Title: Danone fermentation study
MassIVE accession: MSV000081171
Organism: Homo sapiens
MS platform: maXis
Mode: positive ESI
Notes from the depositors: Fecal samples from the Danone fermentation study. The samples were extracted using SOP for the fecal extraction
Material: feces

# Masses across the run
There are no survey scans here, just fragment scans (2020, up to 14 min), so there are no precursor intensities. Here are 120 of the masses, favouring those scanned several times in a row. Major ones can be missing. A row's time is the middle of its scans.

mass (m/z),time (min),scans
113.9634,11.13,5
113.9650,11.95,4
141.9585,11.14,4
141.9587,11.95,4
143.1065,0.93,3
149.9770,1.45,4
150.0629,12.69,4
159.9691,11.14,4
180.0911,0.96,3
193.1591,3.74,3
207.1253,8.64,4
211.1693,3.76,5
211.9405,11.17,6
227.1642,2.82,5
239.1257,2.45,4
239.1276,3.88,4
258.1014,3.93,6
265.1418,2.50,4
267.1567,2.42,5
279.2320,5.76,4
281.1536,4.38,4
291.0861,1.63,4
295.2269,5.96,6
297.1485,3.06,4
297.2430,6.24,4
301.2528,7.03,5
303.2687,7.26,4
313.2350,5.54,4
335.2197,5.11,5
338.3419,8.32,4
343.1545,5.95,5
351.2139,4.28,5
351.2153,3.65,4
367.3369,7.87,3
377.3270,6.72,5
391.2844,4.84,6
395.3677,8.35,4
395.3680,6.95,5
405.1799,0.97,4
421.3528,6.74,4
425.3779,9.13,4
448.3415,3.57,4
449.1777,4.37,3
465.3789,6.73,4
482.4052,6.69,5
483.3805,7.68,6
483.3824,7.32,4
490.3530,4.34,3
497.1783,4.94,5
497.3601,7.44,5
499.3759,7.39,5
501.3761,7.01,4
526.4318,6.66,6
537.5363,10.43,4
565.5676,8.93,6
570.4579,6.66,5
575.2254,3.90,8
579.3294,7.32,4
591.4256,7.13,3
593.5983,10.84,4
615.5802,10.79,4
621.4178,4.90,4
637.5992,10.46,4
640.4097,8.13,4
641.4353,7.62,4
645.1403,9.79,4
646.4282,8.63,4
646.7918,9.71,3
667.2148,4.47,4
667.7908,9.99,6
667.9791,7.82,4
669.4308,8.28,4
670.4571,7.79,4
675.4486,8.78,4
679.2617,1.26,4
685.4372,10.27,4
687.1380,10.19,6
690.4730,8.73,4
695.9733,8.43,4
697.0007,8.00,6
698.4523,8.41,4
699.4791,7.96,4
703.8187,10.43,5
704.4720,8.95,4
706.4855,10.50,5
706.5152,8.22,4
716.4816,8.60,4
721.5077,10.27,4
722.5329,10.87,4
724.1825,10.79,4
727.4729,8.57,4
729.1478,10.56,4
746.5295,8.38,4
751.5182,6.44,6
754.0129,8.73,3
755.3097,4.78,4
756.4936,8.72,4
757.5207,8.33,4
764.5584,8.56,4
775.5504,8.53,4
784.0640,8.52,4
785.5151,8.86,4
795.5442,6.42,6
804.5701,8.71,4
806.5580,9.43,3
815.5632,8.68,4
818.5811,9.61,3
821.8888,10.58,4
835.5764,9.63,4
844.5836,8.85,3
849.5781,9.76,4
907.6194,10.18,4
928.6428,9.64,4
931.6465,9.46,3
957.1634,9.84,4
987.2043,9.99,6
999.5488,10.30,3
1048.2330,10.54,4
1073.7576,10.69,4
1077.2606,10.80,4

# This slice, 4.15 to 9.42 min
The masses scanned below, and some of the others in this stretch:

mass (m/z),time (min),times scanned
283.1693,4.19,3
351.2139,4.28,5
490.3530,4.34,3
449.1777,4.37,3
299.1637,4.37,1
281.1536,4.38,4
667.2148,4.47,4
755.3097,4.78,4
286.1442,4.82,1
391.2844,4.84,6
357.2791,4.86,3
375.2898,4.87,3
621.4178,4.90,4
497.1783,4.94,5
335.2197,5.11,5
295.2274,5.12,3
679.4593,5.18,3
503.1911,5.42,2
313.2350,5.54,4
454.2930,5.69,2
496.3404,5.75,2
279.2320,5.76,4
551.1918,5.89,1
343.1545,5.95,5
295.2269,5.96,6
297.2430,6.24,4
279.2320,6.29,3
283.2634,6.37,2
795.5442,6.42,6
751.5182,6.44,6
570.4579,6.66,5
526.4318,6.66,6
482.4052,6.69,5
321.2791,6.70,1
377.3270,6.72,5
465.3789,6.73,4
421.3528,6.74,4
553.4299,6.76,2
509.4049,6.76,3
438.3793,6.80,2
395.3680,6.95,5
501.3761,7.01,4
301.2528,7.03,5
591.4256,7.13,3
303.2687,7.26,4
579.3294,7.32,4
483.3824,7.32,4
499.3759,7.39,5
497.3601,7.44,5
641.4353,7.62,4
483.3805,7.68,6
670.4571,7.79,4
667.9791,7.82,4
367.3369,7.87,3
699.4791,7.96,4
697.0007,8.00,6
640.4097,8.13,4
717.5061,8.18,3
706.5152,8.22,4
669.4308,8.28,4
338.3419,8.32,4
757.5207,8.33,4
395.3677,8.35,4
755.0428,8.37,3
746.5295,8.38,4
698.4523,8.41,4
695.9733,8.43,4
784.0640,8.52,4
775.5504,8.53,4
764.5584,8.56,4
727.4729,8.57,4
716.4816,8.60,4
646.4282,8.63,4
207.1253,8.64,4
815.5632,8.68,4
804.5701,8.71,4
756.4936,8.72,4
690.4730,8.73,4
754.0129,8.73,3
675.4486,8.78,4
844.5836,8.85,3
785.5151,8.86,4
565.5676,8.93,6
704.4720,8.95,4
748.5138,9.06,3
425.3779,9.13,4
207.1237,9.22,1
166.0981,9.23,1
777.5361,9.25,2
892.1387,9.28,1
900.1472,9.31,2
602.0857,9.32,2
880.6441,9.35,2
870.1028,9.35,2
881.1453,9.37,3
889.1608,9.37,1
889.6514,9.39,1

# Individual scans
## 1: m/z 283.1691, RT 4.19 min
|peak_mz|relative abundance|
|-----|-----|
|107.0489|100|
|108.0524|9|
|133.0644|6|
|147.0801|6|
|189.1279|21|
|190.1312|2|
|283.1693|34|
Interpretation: Composition C19H23O2+; not identified further. Confidence 1.00.
Peak formulas, by exact mass: 283.1693 precursor; 189.1279 C13H17O+ loss of C6H6O; 147.0801 C10H11O+ loss of C9H12O; 133.0644 C9H9O+ loss of C10H14O; 107.0489 C7H7O+ loss of C12H16O

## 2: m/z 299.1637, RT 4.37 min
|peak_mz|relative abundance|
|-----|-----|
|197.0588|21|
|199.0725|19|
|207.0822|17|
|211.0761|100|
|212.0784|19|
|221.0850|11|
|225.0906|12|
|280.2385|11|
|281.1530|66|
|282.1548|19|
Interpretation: Composition C19H23O3+; not identified further. Confidence 0.94.
Candidates for C19H22O3 [M+H]+, with the chance of each: Deoxyneocryptotanshinone, CC(C)C1=C(O)c2ccc3c(c2C(=O)C1=O)CCCC3(C)C (0.12); CC(CO)C1=Cc2ccc3c(c2C(=O)C1=O)CCCC3(C)C (0.05); CC1CC2=C(O1)c1ccc3c(c1C(O)C2=O)CCCC3(C)C (in silico) (0.03); none of these (0.80)
Peak formulas, by exact mass: 281.1530 C19H21O2+ loss of H2O; 225.0906 C15H13O2+ loss of C4H10O; 211.0761 C14H11O2+ loss of C5H12O; 197.0588 C13H9O2+ loss of C6H14O

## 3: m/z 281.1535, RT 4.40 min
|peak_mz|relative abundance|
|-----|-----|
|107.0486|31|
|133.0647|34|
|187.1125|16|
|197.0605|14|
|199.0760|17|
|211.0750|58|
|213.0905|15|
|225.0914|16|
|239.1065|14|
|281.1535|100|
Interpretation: Tentative composition C19H21O2+. Confidence 0.85.
Peak formulas, by exact mass: 281.1535 precursor; 239.1065 C16H15O2+ loss of C3H6; 225.0914 C15H13O2+ loss of C4H8; 213.0905 C14H13O2+ loss of C5H8; 211.0750 C14H11O2+ loss of C5H10; 199.0760 C13H11O2+ loss of C6H10; 187.1125 C13H15O+ loss of C6H6O; 133.0647 C9H9O+ loss of C10H12O; 107.0486 C7H7O+ loss of C12H14O

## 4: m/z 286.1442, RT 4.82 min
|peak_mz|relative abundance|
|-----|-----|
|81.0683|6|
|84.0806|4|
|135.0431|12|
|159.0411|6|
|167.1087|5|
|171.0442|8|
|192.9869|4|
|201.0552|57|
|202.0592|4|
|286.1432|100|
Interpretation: Composition C17H20NO3+; not identified further. Confidence 1.00.
Peak formulas, by exact mass: 286.1432 precursor; 201.0552 C12H9O3+ loss of C5H11N; 171.0442 C11H7O2+ loss of C6H13NO; 135.0431 C8H7O2+ loss of C9H13NO; 84.0806 C5H10N+

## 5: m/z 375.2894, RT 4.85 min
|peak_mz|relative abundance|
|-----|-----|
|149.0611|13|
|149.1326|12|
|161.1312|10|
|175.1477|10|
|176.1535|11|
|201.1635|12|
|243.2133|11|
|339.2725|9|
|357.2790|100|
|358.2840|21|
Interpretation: Composition C24H39O3+; not identified further. Confidence 1.00. Likely class: Steroids and steroid derivatives.
Peak formulas, by exact mass: 357.2790 C24H37O2+ loss of H2O; 201.1635 C15H21+ loss of C9H18O3; 175.1477 C13H19+; 161.1312 C12H17+; 149.1326 C11H17+

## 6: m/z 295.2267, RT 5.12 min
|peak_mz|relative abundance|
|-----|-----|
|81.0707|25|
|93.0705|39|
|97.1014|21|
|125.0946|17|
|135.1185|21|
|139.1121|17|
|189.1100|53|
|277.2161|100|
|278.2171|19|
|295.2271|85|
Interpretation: Composition C18H31O3+; not identified further. Confidence 1.00.
Peak formulas, by exact mass: 295.2271 precursor; 277.2161 C18H29O2+ loss of H2O; 139.1121 C9H15O+ loss of C9H16O2; 97.1014 C7H13+ loss of C11H18O3; 93.0705 C7H9+; 81.0707 C6H9+

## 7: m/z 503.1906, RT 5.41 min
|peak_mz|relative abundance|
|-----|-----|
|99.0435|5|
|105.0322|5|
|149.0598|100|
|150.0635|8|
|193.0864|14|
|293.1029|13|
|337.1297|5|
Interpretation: Ion C26H31O10+, likely [M+H]+ of C26H30O10; structure open. Confidence 0.99.
Candidates for C26H30O10 [M+H]+, with the chance of each: O=C(CCC(=O)OCCOCCOC(=O)c1ccccc1)OCCOCCOC(=O)c1ccccc1 (in silico) (0.22); none of these (0.78)
Peak formulas, by exact mass: 293.1029 C15H17O6+; 193.0864 C11H13O3+; 149.0598 C9H9O2+; 99.0435 C5H7O2+

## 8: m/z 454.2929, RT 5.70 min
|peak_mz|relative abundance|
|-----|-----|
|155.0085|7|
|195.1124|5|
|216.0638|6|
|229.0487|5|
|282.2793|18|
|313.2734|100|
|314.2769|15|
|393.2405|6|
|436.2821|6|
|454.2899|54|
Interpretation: LPE 16:0, C21H44NO7P, [M+H]+; lysophosphatidylethanolamine by its class-specific fragments.
Peak formulas, by exact mass: 454.2899 precursor; 436.2821 C21H43NO6P+ loss of H2O; 393.2405 C19H38O6P+ loss of C2H7NO; 313.2734 C19H37O3+ loss of C2H8NO4P; 282.2793 C18H36NO+ loss of C3H9O6P; 216.0638 C5H15NO6P+

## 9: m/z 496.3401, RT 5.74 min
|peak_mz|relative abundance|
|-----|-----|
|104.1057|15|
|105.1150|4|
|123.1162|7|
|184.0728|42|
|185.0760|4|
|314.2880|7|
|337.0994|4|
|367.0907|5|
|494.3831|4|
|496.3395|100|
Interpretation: [M+H]+ of LPC 16:0, C24H50NO7P (rule-based lipid annotation).
Peak formulas, by exact mass: 496.3395 precursor; 184.0728 C5H15NO4P+; 123.1162 C9H15+

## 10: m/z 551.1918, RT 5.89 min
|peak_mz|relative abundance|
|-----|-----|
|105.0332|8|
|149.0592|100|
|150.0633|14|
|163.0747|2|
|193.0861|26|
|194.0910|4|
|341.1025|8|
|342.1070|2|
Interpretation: Ion C30H31O10+, likely [M+H]+ of C30H30O10; structure open. Confidence 0.98.
Candidates for C30H30O10 [M+H]+, with the chance of each: O=C(OCCOCCOC(=O)c1ccccc1C(=O)OCCOCCOC(=O)c1ccccc1)c1ccccc1 (in silico) (0.22); none of these (0.78)
Peak formulas, by exact mass: 341.1025 C19H17O6+; 193.0861 C11H13O3+; 149.0592 C9H9O2+; 105.0332 C7H5O+

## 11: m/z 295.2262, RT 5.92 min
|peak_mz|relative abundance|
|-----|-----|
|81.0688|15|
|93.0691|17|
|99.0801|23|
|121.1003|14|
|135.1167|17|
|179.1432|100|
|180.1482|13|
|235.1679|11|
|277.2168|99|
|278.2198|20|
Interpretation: Level 3: C18H30O3 | [M+H]+ | FA 18:3;O or isomer.
Peak formulas, by exact mass: 277.2168 C18H29O2+ loss of H2O; 235.1679 C15H23O2+ loss of C3H8O; 179.1432 C12H19O+ loss of C6H12O2; 135.1167 C10H15+ loss of C8H16O3; 121.1003 C9H13+ loss of C9H18O3; 99.0801 C6H11O+ loss of C12H20O2; 93.0691 C7H9+; 81.0688 C6H9+

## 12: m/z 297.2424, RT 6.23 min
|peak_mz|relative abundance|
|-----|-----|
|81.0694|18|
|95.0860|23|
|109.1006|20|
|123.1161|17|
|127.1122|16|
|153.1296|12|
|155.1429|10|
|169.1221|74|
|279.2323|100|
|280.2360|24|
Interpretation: Composition C18H33O3+; not identified further. Confidence 1.00.
Peak formulas, by exact mass: 279.2323 C18H31O2+ loss of H2O; 169.1221 C10H17O2+ loss of C8H16O; 155.1429 C10H19O+ loss of C8H14O2; 127.1122 C8H15O+ loss of C10H18O2; 123.1161 C9H15+ loss of C9H18O3; 109.1006 C8H13+ loss of C10H20O3; 95.0860 C7H11+; 81.0694 C6H9+

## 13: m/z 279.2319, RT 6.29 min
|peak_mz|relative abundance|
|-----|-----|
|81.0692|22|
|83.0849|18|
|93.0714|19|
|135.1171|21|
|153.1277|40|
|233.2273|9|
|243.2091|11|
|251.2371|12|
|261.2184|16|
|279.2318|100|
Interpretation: Composition C18H31O2+; not identified further. Confidence 1.00.
Peak formulas, by exact mass: 279.2318 precursor; 251.2371 C17H31O+ loss of CO; 243.2091 C18H27+ loss of 2 H2O; 233.2273 C17H29+ loss of CH2O2; 153.1277 C10H17O+ loss of C8H14O; 135.1171 C10H15+ loss of C8H16O2; 83.0849 C6H11+ loss of C12H20O2; 81.0692 C6H9+ loss of C12H22O2

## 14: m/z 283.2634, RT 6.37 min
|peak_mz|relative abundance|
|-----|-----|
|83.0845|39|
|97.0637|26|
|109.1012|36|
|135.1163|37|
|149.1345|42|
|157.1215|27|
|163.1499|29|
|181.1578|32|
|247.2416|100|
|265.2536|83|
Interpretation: Composition C18H35O2+; not identified further. Confidence 1.00.
Peak formulas, by exact mass: 265.2536 C18H33O+ loss of H2O; 247.2416 C18H31+ loss of 2 H2O; 181.1578 C12H21O+ loss of C6H14O; 157.1215 C9H17O2+ loss of C9H18; 135.1163 C10H15+; 109.1012 C8H13+ loss of C10H22O2; 97.0637 C6H9O+ loss of C12H26O; 83.0845 C6H11+

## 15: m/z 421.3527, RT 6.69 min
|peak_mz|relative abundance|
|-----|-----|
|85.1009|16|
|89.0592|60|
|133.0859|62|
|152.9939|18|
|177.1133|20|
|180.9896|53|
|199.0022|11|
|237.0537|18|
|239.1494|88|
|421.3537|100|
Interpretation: Ion C23H49O6+, likely [M+H]+ of C23H48O6; structure open. Confidence 0.92.
Candidates for C23H48O6 [M+H]+, with the chance of each: 2-[2-[2-[2-(2-tridecoxyethoxy)ethoxy]ethoxy]ethoxy]ethanol, CCCCCCCCCCCCCOCCOCCOCCOCCOCCO (0.26); none of these (0.74)
Peak formulas, by exact mass: 421.3537 precursor; 239.1494 C10H23O6+ loss of C13H26; 85.1009 C6H13+

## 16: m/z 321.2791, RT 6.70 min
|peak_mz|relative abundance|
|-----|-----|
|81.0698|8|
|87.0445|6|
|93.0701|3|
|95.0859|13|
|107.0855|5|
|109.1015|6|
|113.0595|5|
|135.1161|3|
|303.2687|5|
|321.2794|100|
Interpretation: Composition C21H37O2+; not identified further. Confidence 1.00.
Peak formulas, by exact mass: 321.2794 precursor; 303.2687 C21H35O+ loss of H2O; 135.1161 C10H15+ loss of C11H22O2; 113.0595 C6H9O2+; 109.1015 C8H13+; 107.0855 C8H11+; 95.0859 C7H11+; 93.0701 C7H9+; 87.0445 C4H7O2+; 81.0698 C6H9+

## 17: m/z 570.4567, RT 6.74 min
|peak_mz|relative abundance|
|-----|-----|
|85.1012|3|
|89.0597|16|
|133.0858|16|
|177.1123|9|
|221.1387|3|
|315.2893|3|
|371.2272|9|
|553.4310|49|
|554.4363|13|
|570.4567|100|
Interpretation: Ion C29H64NO9+, likely [M+NH4]+ of C29H60O9; structure open. Confidence 0.97. Likely class: Organooxygen compounds.
Candidates for C29H60O9 [M+NH4]+, with the chance of each: CCCCCCCCCCCCCOCCOCCOCCOCCOCCOCCOCCOCCO (0.33); CC(C)CCCCCCCCCCOCCOCCOCCOCCOCCOCCOCCOCCO (0.07); none of these (0.60)
Peak formulas, by exact mass: 553.4310 C29H61O9+ loss of NH3; 371.2272 C16H35O9+ loss of C13H29N; 221.1387 C10H21O5+; 177.1123 C8H17O4+; 133.0858 C6H13O3+; 89.0597 C4H9O2+; 85.1012 C6H13+

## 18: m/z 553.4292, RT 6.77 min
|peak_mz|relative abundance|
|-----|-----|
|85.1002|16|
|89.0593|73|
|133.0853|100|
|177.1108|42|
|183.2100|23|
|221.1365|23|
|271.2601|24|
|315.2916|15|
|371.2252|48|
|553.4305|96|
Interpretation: Ion C29H61O9+, likely [M+H]+ of C29H60O9; structure open. Confidence 0.95.
Candidates for C29H60O9 [M+H]+, with the chance of each: CCCCCCCCCCCCCOCCOCCOCCOCCOCCOCCOCCOCCO (0.36); CC(C)CCCCCCCCCCOCCOCCOCCOCCOCCOCCOCCOCCO (0.05); none of these (0.59)
Peak formulas, by exact mass: 553.4305 precursor; 371.2252 C16H35O9+ loss of C13H26; 183.2100 C13H27+; 177.1108 C8H17O4+; 133.0853 C6H13O3+; 89.0593 C4H9O2+; 85.1002 C6H13+

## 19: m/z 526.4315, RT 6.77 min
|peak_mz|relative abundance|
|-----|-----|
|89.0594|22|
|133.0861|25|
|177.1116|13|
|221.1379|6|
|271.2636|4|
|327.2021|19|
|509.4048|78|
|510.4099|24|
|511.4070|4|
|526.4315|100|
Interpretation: Ion C27H60NO8+, likely [M+NH4]+ of C27H56O8; structure open. Confidence 0.92. Likely class: Organooxygen compounds.
Candidates for C27H56O8 [M+NH4]+, with the chance of each: CCCCCCCCCCCCCOCCOCCOCCOCCOCCOCCOCCO (0.23); CC(C)CCCCCCCCCCOCCOCCOCCOCCOCCOCCOCCO (0.16); none of these (0.61)
Peak formulas, by exact mass: 526.4315 precursor; 509.4048 C27H57O8+ loss of NH3; 327.2021 C14H31O8+ loss of C13H29N; 271.2636 C17H35O2+

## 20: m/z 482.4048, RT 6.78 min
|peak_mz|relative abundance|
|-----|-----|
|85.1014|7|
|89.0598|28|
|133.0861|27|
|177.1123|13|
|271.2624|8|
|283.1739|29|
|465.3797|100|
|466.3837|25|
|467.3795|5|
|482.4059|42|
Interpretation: Ion C25H56NO7+, likely [M+NH4]+ of C25H52O7; structure open. Confidence 0.90.
Candidates for C25H52O7 [M+NH4]+, with the chance of each: CCCCCCCCCCCCCOCCOCCOCCOCCOCCOCCO (0.33); CC(C)CCCCCCCCCCOCCOCCOCCOCCOCCOCCO (0.15); none of these (0.52)
Peak formulas, by exact mass: 482.4059 precursor; 465.3797 C25H53O7+ loss of NH3; 283.1739 C12H27O7+ loss of C13H29N; 85.1014 C6H13+

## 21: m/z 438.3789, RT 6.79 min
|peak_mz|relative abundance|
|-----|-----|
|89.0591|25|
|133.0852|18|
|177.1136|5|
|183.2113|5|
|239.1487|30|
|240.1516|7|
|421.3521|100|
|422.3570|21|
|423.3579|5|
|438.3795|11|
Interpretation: Appears at about the same time as scan 15, and the two masses fit one molecule, C23H48O6, as [M+H]+ there and [M+NH4]+ here. So this ion is probably C23H52NO6+.
Candidates for C23H48O6 [M+NH4]+, with the chance of each: 2-[2-[2-[2-(2-tridecoxyethoxy)ethoxy]ethoxy]ethoxy]ethanol, CCCCCCCCCCCCCOCCOCCOCCOCCOCCO (0.37); CCCCCCCCCCC(C)COCCOCCOCCOCCOCCO (in silico) (0.03); none of these (0.60)
Peak formulas, by exact mass: 438.3795 precursor; 421.3521 C23H49O6+ loss of NH3; 239.1487 C10H23O6+ loss of C13H29N; 183.2113 C13H27+

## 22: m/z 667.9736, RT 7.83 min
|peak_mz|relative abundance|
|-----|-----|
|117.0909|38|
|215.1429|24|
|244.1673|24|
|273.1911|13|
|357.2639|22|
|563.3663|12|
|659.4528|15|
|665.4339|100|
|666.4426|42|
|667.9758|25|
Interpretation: Fragments with one fitting formula: 117.0909 C6H13O2+. No formula scored well. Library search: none.

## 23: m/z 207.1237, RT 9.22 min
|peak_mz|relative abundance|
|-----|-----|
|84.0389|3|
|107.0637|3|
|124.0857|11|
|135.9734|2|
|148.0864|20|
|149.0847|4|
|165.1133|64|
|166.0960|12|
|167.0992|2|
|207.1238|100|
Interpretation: Ion C10H15N4O+, likely [M+H]+ of C10H14N4O; structure open. This scan alone may not settle the call. Confidence 0.89.
Peak formulas, by exact mass: 207.1238 precursor; 165.1133 C8H13N4+ loss of C2H2O; 148.0864 C8H10N3+ loss of C2H5NO; 124.0857 C6H10N3+ loss of C4H5NO

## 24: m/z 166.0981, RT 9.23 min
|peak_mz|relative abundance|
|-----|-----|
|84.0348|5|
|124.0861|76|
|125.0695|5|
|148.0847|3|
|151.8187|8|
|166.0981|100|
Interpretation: Tentative composition C8H12N3O+. This scan alone may not settle the call. Confidence 0.52.
Candidates for C8H11N3O [M+H]+, with the chance of each: CC(=O)Nc1cnc(C)nc1C (in silico) (0.03); N-(2,5-dimethylpyrimidin-4-yl)acetamide, CC(=O)Nc1nc(C)ncc1C (in silico) (0.03); N-(4,6-dimethylpyrimidin-2-yl)acetamide, CC(=O)Nc1nc(C)cc(C)n1 (0.03); 1-(4,6-dimethyl-1,3,5-triazin-2-yl)propan-2-one, CC(=O)Cc1nc(C)nc(C)n1 (0.03); none of these (0.88)
Peak formulas, by exact mass: 166.0981 precursor; 124.0861 C6H10N3+ loss of C2H2O

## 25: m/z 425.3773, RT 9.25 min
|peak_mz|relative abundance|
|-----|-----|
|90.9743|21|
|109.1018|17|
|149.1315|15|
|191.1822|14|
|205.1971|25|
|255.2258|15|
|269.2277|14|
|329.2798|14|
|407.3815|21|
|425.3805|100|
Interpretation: Fragments with one fitting formula: 149.1315 C11H17+, 109.1018 C8H13+. No formula scored well. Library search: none.

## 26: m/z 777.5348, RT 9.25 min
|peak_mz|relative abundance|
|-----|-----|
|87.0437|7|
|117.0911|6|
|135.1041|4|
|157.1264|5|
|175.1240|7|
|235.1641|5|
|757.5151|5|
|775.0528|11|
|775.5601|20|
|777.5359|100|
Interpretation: Fragments with one fitting formula: 117.0911 C6H13O2+, 87.0437 C4H7O2+. No formula scored well. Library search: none.

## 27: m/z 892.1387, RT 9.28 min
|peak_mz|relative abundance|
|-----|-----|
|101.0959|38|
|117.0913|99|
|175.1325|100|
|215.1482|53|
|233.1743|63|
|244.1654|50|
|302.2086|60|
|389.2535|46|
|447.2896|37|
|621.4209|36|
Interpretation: Fragments with one fitting formula: 117.0913 C6H13O2+. No formula scored well. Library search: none.

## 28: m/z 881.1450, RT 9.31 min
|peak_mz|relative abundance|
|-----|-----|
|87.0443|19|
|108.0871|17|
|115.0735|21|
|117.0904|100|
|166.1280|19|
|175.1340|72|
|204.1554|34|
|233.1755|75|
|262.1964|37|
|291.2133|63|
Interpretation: Fragments with one fitting formula: 87.0443 C4H7O2+. No formula scored well. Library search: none.

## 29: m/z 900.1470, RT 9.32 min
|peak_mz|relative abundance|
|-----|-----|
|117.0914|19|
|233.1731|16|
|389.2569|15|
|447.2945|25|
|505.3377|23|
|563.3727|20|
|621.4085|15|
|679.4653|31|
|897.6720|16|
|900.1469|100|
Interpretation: Fragments with one fitting formula: 117.0914 C6H13O2+. No formula scored well. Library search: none.

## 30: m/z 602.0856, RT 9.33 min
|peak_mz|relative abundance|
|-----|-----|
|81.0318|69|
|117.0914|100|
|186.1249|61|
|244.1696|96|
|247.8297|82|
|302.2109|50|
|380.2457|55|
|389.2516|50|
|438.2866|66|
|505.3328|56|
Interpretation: Fragments with one fitting formula: 117.0914 C6H13O2+. No formula scored well. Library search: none.

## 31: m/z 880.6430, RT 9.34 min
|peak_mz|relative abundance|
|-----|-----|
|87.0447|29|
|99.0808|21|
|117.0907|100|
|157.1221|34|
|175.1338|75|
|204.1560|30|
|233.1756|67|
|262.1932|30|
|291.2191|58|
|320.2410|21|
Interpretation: Fragments with one fitting formula: 99.0808 C6H11O+, 87.0447 C4H7O2+. No formula scored well. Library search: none.

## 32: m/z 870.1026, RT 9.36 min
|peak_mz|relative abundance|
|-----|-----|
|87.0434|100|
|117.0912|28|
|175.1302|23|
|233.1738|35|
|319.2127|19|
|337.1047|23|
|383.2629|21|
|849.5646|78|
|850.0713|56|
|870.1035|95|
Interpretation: Fragments with one fitting formula: 117.0912 C6H13O2+, 87.0434 C4H7O2+. No formula scored well. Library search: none.

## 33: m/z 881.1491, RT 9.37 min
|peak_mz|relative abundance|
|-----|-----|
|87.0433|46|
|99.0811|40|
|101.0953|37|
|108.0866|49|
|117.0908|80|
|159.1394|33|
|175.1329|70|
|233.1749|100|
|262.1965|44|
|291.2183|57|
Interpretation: Fragments with one fitting formula: 99.0811 C6H11O+, 87.0433 C4H7O2+. No formula scored well. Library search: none.

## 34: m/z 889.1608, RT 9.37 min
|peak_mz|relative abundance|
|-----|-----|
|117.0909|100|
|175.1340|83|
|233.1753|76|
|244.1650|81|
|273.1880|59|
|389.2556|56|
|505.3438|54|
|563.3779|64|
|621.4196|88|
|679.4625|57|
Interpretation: Fragments with one fitting formula: 117.0909 C6H13O2+. No formula scored well. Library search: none.

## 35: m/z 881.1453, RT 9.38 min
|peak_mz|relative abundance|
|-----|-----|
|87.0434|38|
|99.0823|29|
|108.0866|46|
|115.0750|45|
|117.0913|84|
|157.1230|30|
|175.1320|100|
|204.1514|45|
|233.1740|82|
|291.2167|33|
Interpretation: Fragments with one fitting formula: 117.0913 C6H13O2+, 87.0434 C4H7O2+. No formula scored well. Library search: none.

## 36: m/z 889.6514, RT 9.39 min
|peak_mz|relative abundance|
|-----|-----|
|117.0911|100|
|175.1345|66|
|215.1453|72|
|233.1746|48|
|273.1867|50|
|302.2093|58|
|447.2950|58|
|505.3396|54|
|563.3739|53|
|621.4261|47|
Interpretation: Fragments with one fitting formula: 117.0911 C6H13O2+. No formula scored well. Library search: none.

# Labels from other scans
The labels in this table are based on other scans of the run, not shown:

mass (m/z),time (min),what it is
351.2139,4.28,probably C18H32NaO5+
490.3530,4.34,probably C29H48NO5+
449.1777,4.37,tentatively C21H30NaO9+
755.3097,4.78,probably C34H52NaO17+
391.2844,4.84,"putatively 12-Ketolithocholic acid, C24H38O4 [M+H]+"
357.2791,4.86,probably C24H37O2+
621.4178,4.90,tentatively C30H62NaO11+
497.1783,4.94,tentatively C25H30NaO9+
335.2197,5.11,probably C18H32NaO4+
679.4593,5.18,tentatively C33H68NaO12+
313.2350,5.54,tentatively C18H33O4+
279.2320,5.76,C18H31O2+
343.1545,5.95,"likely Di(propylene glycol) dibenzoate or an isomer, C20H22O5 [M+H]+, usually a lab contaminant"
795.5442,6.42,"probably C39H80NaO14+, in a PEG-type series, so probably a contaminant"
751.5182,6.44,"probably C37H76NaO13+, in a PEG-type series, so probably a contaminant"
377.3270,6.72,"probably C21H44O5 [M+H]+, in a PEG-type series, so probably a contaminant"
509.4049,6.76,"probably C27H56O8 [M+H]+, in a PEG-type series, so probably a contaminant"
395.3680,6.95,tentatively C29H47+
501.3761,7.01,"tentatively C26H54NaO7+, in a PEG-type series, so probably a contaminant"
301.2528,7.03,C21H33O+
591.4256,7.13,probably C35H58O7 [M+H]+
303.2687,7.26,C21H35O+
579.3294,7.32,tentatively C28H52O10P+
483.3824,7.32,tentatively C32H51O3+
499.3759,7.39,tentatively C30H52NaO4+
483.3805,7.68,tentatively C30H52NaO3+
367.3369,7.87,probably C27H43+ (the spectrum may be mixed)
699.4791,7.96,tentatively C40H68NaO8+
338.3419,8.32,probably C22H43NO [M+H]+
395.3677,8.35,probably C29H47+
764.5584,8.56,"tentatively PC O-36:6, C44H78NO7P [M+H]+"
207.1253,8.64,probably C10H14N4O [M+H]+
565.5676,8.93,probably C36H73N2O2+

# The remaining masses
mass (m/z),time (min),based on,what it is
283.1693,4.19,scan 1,C19H23O2+
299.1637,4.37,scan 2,C19H23O3+
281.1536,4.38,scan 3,tentatively C19H21O2+
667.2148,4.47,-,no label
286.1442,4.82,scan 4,C17H20NO3+
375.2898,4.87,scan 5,C24H39O3+
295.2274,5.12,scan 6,C18H31O3+
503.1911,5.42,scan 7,probably C26H30O10 [M+H]+
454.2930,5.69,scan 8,"LPE 16:0, C21H44NO7P [M+H]+"
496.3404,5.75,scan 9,"LPC 16:0, C24H50NO7P [M+H]+"
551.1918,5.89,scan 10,probably C30H30O10 [M+H]+
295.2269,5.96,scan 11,"tentatively FA 18:3;O or an isomer, C18H30O3 [M+H]+"
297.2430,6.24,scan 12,C18H33O3+
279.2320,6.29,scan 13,C18H31O2+
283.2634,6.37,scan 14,C18H35O2+
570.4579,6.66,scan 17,"probably C29H60O9 [M+NH4]+, in a PEG-type series, so probably a contaminant"
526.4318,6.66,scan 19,"probably C27H56O8 [M+NH4]+, in a PEG-type series, so probably a contaminant"
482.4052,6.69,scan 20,"probably C25H52O7 [M+NH4]+, in a PEG-type series, so probably a contaminant"
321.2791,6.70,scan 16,C21H37O2+
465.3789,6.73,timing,"probably [M+H]+ of the molecule that gives 482.4052 (C25H52O7), in a PEG-type series, so probably a contaminant"
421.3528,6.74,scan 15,"probably C23H48O6 [M+H]+, in a PEG-type series, so probably a contaminant"
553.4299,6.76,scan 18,"probably C29H60O9 [M+H]+, in a PEG-type series, so probably a contaminant"
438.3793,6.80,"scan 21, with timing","probably [M+NH4]+ of the molecule that gives 421.3528 (C23H48O6), in a PEG-type series, so probably a contaminant"
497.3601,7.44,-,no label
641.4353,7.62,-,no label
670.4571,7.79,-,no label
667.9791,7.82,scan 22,no label
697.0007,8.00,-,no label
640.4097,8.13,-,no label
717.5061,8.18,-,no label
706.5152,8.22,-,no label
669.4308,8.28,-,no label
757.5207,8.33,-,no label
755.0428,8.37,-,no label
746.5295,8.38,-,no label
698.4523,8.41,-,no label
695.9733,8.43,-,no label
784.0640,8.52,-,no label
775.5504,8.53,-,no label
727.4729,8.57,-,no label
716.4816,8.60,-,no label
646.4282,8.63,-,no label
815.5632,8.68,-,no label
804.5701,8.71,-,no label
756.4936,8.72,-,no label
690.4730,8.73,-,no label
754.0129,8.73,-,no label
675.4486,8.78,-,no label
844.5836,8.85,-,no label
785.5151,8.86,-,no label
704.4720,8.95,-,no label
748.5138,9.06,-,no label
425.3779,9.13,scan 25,no label
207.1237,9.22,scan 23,probably C10H14N4O [M+H]+
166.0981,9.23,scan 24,tentatively C8H12N3O+
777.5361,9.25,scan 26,no label
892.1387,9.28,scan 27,no label
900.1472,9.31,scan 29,no label
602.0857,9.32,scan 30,no label
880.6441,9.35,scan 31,no label
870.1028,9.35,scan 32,no label
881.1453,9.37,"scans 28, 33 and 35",no label
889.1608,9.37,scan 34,no label
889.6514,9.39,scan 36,no label

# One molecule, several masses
- At 6.69 min, 2 masses probably come from one molecule, C25H52O7, in a PEG-type series, so probably a contaminant: 482.4052 [M+NH4]+ and 465.3789 [M+H]+.
- At 6.74 min, 2 masses probably come from one molecule, C23H48O6, in a PEG-type series, so probably a contaminant: 421.3528 [M+H]+ and 438.3793 [M+NH4]+.